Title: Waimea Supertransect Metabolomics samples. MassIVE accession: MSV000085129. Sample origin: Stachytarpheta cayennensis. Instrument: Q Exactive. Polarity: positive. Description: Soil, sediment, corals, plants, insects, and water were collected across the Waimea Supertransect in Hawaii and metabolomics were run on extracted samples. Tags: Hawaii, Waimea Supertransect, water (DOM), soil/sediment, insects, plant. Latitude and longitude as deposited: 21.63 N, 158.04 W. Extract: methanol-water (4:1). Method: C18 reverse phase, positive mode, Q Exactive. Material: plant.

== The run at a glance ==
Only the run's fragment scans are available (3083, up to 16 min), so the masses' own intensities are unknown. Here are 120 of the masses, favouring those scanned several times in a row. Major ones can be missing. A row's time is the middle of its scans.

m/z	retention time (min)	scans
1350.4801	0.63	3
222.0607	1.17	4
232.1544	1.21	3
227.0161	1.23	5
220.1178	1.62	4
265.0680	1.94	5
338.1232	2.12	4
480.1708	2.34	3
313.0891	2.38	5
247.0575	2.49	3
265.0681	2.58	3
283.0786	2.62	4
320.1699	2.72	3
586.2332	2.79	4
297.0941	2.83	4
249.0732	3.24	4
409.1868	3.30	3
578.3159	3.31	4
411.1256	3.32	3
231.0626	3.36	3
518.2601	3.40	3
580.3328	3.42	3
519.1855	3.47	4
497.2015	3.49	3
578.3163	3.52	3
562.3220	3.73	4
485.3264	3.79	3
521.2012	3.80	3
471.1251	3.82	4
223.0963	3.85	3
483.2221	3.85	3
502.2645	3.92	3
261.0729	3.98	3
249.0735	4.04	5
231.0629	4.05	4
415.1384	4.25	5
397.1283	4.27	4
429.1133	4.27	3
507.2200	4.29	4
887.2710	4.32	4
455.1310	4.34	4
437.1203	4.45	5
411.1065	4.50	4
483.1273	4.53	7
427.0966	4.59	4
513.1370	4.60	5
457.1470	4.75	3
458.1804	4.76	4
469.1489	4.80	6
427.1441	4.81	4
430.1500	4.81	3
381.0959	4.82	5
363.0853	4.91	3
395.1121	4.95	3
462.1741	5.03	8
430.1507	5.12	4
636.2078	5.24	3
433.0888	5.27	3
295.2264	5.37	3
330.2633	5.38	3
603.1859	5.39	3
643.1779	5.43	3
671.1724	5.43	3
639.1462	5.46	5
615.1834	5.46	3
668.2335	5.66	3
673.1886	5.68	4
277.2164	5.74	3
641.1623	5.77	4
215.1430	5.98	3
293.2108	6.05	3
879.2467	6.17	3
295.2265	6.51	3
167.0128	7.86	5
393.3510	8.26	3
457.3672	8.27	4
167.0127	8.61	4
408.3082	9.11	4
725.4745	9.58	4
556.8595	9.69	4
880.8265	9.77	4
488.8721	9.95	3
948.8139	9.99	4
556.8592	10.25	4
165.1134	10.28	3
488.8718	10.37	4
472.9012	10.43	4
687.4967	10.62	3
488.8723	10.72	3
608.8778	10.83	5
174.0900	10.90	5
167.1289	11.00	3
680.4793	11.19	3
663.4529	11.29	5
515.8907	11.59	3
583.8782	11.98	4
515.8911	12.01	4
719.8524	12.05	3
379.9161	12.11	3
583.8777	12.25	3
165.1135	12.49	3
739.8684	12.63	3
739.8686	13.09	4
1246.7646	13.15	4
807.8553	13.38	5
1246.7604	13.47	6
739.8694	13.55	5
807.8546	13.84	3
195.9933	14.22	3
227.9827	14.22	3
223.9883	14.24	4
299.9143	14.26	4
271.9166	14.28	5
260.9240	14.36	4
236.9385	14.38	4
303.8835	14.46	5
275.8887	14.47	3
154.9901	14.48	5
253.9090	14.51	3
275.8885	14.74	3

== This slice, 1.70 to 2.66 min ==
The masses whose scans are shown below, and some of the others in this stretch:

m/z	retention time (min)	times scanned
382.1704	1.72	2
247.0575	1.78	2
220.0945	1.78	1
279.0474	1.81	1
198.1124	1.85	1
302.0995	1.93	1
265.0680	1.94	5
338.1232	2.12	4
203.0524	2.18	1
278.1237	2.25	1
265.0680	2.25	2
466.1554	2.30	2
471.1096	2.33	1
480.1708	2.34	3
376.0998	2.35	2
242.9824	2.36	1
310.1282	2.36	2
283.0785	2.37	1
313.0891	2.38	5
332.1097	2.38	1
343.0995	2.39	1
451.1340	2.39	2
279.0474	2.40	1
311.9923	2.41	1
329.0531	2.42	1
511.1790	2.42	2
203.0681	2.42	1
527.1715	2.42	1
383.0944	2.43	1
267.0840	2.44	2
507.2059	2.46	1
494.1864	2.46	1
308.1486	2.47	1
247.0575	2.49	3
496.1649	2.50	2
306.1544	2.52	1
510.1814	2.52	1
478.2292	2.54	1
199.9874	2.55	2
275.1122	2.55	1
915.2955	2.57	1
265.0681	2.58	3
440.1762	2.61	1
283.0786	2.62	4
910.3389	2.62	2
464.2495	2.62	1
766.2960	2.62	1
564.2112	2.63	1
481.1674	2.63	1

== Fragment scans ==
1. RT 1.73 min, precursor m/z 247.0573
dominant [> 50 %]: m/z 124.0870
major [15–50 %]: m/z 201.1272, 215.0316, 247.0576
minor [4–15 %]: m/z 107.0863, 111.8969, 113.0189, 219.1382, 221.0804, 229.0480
Composition C11H12NaO5+; not identified further. Another ion of the same compound would help confirm this.

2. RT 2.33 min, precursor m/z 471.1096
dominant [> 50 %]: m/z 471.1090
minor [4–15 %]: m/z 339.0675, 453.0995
Tentative composition C18H24NaO13+. A better scan would help confirm this.

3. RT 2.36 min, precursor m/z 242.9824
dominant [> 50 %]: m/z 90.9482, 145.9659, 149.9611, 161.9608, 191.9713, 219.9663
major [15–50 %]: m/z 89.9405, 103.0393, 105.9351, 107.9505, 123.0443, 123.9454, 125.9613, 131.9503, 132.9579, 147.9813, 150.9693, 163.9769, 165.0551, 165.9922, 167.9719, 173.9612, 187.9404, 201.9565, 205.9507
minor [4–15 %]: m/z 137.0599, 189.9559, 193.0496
Reads as inorganic or metal-containing ion. (p = 0.80)

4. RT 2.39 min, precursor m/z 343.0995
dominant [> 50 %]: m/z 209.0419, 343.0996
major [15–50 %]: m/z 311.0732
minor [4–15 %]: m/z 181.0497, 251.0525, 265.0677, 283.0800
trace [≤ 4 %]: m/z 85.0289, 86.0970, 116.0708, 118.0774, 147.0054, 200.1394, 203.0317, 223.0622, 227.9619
C13H20NaO9+; most likely C13H20O9 as [M+Na]+. No structure assigned. (p = 0.79).
Possible structures for C13H20O9 [M+Na]+ (probability): COC1OC(CO)C(OC(C)=O)C(OC(C)=O)C1OC(C)=O (0.07); COC1OC(COC(C)=O)C(O)C(OC(C)=O)C1OC(C)=O (0.05); COC1(C(C)=O)OC(CO)C(O)C(O)C1(OC(C)=O)C(C)=O (0.04); none of these (0.84)
Assigned peaks: 343.0996 precursor; 311.0732 C12H16NaO8+; 283.0800 C11H16NaO7+; 265.0677 C11H14NaO6+; 251.0525 C10H12NaO6+; 209.0419 C8H10NaO5+; 181.0497 C9H9O4+

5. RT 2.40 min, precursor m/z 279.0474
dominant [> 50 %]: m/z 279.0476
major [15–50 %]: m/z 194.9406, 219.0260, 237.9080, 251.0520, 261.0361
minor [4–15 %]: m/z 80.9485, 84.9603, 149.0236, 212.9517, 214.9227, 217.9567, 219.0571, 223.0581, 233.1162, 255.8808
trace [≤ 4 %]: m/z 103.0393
Tentative composition C11H12NaO7+. A better scan would help confirm this.

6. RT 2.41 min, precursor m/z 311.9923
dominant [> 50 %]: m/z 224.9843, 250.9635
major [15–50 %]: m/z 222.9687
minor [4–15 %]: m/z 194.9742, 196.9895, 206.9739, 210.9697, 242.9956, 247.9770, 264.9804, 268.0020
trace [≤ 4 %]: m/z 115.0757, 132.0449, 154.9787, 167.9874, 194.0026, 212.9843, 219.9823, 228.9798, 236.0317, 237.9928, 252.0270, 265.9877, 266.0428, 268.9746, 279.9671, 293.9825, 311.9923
Reads as inorganic or metal-containing ion. (p = 0.80)

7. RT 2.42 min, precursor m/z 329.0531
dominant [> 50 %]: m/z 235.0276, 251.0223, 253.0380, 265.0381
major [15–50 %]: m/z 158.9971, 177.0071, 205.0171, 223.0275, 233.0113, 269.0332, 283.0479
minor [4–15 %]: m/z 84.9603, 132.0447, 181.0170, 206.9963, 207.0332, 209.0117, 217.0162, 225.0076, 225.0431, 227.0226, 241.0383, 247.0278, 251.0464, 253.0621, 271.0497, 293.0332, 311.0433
Precursor loses CH2O2 to 283.0479, C2H4O2 to 269.0332, CH2O2 + H2O to 265.0381. Tentative formulas, best first: C12H14N2O7P+ 0.52; C13H14ClN2O6+ 0.47. The first would be C12H13N2O7P as [M+H]+. If C12H14N2O7P+: fragments: 311.0433 C12H12N2O6P+, 293.0332 C12H10N2O5P+, 283.0479 C11H12N2O5P+, 269.0332 C10H10N2O5P+, 265.0381 C11H10N2O4P+, 253.0380 C10H10N2O4P+, 251.0223 C10H8N2O4P+, 247.0278 C11H8N2O3P+, 241.0383 C9H10N2O4P+, 235.0276 C10H8N2O3P+, 233.0113 C10H6N2O3P+, 227.0226 C8H8N2O4P+, 225.0431 C9H10N2O3P+, 223.0275 C9H8N2O3P+, 209.0117 C8H6N2O3P+, 177.0071 C4H6N2O4P+, 132.0447 C8H6NO+. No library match.

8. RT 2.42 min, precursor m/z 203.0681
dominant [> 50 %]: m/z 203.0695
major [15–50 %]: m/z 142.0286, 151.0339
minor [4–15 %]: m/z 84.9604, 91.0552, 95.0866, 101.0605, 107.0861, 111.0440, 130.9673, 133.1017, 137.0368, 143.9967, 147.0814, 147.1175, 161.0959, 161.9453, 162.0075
Composition C10H12NaO3+; not identified further. A better scan would help confirm this.

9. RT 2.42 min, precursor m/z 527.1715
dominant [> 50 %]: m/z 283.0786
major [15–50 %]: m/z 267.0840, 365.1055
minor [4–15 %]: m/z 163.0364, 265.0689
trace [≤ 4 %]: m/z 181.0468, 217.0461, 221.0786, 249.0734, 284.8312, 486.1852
Tentative formulas, best first: C22H32NaO13+ 0.11. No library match.

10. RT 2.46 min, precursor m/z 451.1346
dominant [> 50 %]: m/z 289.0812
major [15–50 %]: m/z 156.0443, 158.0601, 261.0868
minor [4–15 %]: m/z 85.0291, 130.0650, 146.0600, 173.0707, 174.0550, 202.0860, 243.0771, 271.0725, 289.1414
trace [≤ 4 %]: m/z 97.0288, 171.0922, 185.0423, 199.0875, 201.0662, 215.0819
C20H23N2O10+; most likely C20H22N2O10 as [M+H]+. No structure assigned.

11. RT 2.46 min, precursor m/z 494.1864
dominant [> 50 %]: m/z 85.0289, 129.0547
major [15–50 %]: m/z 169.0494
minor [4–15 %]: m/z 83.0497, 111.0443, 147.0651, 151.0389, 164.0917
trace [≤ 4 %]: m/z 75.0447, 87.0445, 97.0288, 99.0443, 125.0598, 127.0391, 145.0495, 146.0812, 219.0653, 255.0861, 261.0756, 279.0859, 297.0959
Tentatively COc1cc(C(=O)O)ccc1OC1OC(CO)C(O)C(O)C1OC1OC(C)C(O)C(O)C1O or a related isomer (C20H28O13, [M+NH4]+). (p = 0.53). Likely class: Tannins.
Assigned peaks: 169.0494 C8H9O4+; 164.0917 C6H14NO4+; 151.0389 C8H7O3+; 147.0651 C6H11O4+; 129.0547 C6H9O3+; 111.0443 C6H7O2+; 85.0289 C4H5O2+; 83.0497 C5H7O+

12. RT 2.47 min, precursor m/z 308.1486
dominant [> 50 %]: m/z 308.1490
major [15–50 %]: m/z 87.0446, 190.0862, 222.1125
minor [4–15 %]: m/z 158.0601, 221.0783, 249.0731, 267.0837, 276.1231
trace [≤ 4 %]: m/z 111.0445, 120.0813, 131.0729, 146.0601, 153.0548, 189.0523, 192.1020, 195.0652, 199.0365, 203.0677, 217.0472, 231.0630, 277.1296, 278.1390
Composition C16H22NO5+; not identified further. A better scan would help confirm this. (p = 0.97).
Assigned peaks: 308.1490 precursor; 278.1390 C15H20NO4+; 276.1231 C15H18NO4+; 222.1125 C12H16NO3+; 192.1020 C11H14NO2+; 190.0862 C11H12NO2+; 158.0601 C10H8NO+; 153.0548 C8H9O3+; 111.0445 C6H7O2+; 87.0446 C4H7O2+

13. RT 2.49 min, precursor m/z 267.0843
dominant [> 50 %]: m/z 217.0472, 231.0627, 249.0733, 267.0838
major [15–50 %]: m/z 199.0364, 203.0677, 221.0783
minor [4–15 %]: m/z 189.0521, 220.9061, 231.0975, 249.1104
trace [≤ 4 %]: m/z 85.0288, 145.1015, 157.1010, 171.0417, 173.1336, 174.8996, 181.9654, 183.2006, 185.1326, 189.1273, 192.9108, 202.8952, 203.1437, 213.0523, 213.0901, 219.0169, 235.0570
Tentative composition C11H16NaO6+. Another ion of the same compound would help confirm this. (p = 0.72).
Assigned peaks: 267.0838 precursor; 249.0733 C11H14NaO5+; 221.0783 C10H14NaO4+; 203.0677 C10H12NaO3+; 189.0521 C9H10NaO3+

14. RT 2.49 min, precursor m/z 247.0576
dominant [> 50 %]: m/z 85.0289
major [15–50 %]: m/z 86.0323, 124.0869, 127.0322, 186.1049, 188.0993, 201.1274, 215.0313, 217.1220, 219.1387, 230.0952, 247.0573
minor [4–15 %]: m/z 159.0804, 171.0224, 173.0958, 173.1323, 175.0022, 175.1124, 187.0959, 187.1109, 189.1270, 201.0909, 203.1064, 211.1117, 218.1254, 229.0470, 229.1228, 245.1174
Tentative composition C11H12NaO5+. Another ion of the same compound would help confirm this. Some main peaks are unassigned, so the spectrum may be mixed.

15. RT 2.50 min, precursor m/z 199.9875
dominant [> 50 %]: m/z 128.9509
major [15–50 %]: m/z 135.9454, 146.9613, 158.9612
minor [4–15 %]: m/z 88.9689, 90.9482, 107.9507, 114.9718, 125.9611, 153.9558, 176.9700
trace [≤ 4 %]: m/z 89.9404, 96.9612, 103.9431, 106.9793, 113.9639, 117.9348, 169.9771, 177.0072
Reads as inorganic or metal-containing ion. (p = 0.80)

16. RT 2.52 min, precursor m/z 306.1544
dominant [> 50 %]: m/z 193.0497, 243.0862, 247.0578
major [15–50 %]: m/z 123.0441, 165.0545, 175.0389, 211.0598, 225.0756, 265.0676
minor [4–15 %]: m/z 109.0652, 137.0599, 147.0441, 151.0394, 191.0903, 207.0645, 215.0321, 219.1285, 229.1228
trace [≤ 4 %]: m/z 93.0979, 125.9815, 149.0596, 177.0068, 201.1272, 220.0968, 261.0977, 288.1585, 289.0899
C13H24NO7+; most likely C13H20O7 as [M+NH4]+. No structure assigned. (p = 0.85).
Assigned peaks: 243.0862 C11H15O6+; 225.0756 C11H13O5+; 211.0598 C10H11O5+; 207.0645 C11H11O4+; 193.0497 C10H9O4+; 175.0389 C10H7O3+; 165.0545 C9H9O3+; 151.0394 C8H7O3+; 147.0441 C9H7O2+; 137.0599 C8H9O2+; 123.0441 C7H7O2+; 109.0652 C7H9O+

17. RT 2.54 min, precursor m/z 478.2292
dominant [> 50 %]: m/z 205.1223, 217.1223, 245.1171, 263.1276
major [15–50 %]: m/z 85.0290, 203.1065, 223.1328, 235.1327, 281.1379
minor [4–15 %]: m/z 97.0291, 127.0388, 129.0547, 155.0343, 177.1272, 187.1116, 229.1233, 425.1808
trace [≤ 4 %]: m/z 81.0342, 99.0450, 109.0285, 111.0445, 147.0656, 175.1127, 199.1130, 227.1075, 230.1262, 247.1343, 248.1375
C21H36NO11+; most likely C21H32O11 as [M+NH4]+. No structure assigned. (p = 0.93).
Assigned peaks: 425.1808 C21H29O9+; 281.1379 C15H21O5+; 245.1171 C15H17O3+; 235.1327 C14H19O3+; 229.1233 C15H17O2+; 223.1328 C13H19O3+; 217.1223 C14H17O2+; 205.1223 C13H17O2+; 203.1065 C13H15O2+; 187.1116 C13H15O+; 177.1272 C12H17O+; 155.0343 C7H7O4+; 129.0547 C6H9O3+; 127.0388 C6H7O3+; 97.0291 C5H5O2+; 85.0290 C4H5O2+

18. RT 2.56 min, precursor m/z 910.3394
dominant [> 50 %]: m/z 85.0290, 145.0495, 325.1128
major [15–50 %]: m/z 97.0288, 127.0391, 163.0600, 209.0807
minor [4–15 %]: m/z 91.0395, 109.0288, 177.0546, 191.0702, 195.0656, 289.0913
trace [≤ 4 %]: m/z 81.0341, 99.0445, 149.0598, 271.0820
C35H60NO26+; most likely C35H56O26 as [M+NH4]+. No structure assigned. (p = 0.73).
Assigned peaks: 325.1128 C12H21O10+; 289.0913 C12H17O8+; 209.0807 C11H13O4+; 195.0656 C10H11O4+; 191.0702 C11H11O3+; 177.0546 C10H9O3+; 163.0600 C6H11O5+; 145.0495 C6H9O4+; 127.0391 C6H7O3+; 109.0288 C6H5O2+; 97.0288 C5H5O2+; 91.0395 C3H7O3+; 85.0290 C4H5O2+

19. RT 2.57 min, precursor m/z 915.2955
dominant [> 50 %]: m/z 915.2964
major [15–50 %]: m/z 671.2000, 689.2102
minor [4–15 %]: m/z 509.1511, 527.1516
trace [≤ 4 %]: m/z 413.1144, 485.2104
Appears at about the same time as scan 18, and the two masses fit one molecule, C35H56O26, as [M+NH4]+ there and [M+Na]+ here. That would make the ion C35H56NaO26+.
Assigned peaks: 915.2964 precursor; 689.2102 C24H42NaO21+; 671.2000 C24H40NaO20+; 509.1511 C20H29O15+

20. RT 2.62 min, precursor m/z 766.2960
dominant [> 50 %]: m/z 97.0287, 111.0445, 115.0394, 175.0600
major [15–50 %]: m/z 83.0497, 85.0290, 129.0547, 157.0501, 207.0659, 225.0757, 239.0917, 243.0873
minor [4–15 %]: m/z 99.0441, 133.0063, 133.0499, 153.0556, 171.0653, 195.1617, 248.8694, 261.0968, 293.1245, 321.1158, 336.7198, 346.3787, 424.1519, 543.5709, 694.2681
C29H52NO22+; most likely C29H48O22 as [M+NH4]+. No structure assigned. (p = 0.71).
Assigned peaks: 293.1245 C12H21O8+; 261.0968 C11H17O7+; 243.0873 C11H15O6+; 239.0917 C12H15O5+; 225.0757 C11H13O5+; 207.0659 C11H11O4+; 175.0600 C7H11O5+; 171.0653 C8H11O4+; 157.0501 C7H9O4+; 153.0556 C8H9O3+; 133.0499 C5H9O4+; 129.0547 C6H9O3+; 115.0394 C5H7O3+; 111.0445 C6H7O2+; 99.0441 C5H7O2+; 97.0287 C5H5O2+; 85.0290 C4H5O2+; 83.0497 C5H7O+

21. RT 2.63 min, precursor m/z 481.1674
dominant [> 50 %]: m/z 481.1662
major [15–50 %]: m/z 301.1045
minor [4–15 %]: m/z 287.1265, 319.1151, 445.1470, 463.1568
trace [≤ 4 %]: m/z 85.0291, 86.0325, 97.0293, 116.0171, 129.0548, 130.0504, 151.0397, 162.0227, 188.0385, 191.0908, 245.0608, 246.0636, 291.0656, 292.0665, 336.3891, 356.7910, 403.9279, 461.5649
C21H30NaO11+; most likely C21H30O11 as [M+Na]+. No structure assigned. A better scan would help confirm this. (p = 0.90).
Assigned peaks: 481.1662 precursor; 463.1568 C21H28NaO10+; 319.1151 C15H20NaO6+; 301.1045 C15H18NaO5+; 287.1265 C15H20NaO4+; 245.0608 C17H9O2+; 191.0908 C8H15O5+; 151.0397 C8H7O3+; 129.0548 C6H9O3+; 97.0293 C5H5O2+; 85.0291 C4H5O2+

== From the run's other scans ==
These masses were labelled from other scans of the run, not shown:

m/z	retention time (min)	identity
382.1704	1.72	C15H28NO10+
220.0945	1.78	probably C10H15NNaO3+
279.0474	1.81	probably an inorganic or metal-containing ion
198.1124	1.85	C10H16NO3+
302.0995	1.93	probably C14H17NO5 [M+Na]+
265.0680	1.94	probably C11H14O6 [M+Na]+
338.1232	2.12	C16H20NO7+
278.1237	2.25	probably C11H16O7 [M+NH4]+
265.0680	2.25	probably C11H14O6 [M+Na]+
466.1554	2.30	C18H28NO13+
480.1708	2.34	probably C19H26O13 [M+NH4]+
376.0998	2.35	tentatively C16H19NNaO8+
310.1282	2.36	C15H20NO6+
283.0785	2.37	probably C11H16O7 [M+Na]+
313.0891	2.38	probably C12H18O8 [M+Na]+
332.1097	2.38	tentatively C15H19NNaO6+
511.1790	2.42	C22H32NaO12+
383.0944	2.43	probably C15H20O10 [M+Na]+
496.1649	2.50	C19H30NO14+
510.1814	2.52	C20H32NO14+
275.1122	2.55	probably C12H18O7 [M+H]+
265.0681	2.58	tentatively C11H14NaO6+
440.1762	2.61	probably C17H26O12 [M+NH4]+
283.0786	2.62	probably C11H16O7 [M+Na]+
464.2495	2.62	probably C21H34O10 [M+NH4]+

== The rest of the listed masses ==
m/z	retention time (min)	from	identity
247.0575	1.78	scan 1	probably C11H12NaO5+
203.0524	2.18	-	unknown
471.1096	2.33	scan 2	tentatively C18H24NaO13+
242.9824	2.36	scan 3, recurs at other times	probably an inorganic or metal-containing ion (perhaps background, or a peak's tail)
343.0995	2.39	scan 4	probably C13H20O9 [M+Na]+
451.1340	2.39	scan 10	probably C20H22N2O10 [M+H]+
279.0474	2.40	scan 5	tentatively C11H12NaO7+
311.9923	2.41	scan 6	probably an inorganic or metal-containing ion
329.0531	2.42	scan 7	unknown
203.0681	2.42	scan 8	probably C10H12NaO3+
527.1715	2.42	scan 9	unknown
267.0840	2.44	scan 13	tentatively C11H16NaO6+
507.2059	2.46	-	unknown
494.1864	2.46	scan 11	tentatively COc1cc(C(=O)O)ccc1OC1OC(CO)C(O)C(O)C1OC1OC(C)C(O)C(O)C1O or an isomer, C20H28O13 [M+NH4]+
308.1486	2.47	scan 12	probably C16H22NO5+
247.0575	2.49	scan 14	tentatively C11H12NaO5+ (the spectrum may be mixed)
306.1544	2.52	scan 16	probably C13H20O7 [M+NH4]+
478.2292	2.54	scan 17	probably C21H32O11 [M+NH4]+
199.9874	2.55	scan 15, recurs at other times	probably an inorganic or metal-containing ion (perhaps background, or a peak's tail)
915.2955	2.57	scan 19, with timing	probably [M+Na]+ of the molecule that gives 910.3389 (C35H56O26)
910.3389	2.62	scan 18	probably C35H56O26 [M+NH4]+
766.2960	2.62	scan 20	probably C29H48O22 [M+NH4]+
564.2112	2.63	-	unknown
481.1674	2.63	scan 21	probably C21H30O11 [M+Na]+

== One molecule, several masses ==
- At 2.62 min, 2 masses probably come from one molecule, C35H56O26: 910.3389 [M+NH4]+ and 915.2955 [M+Na]+.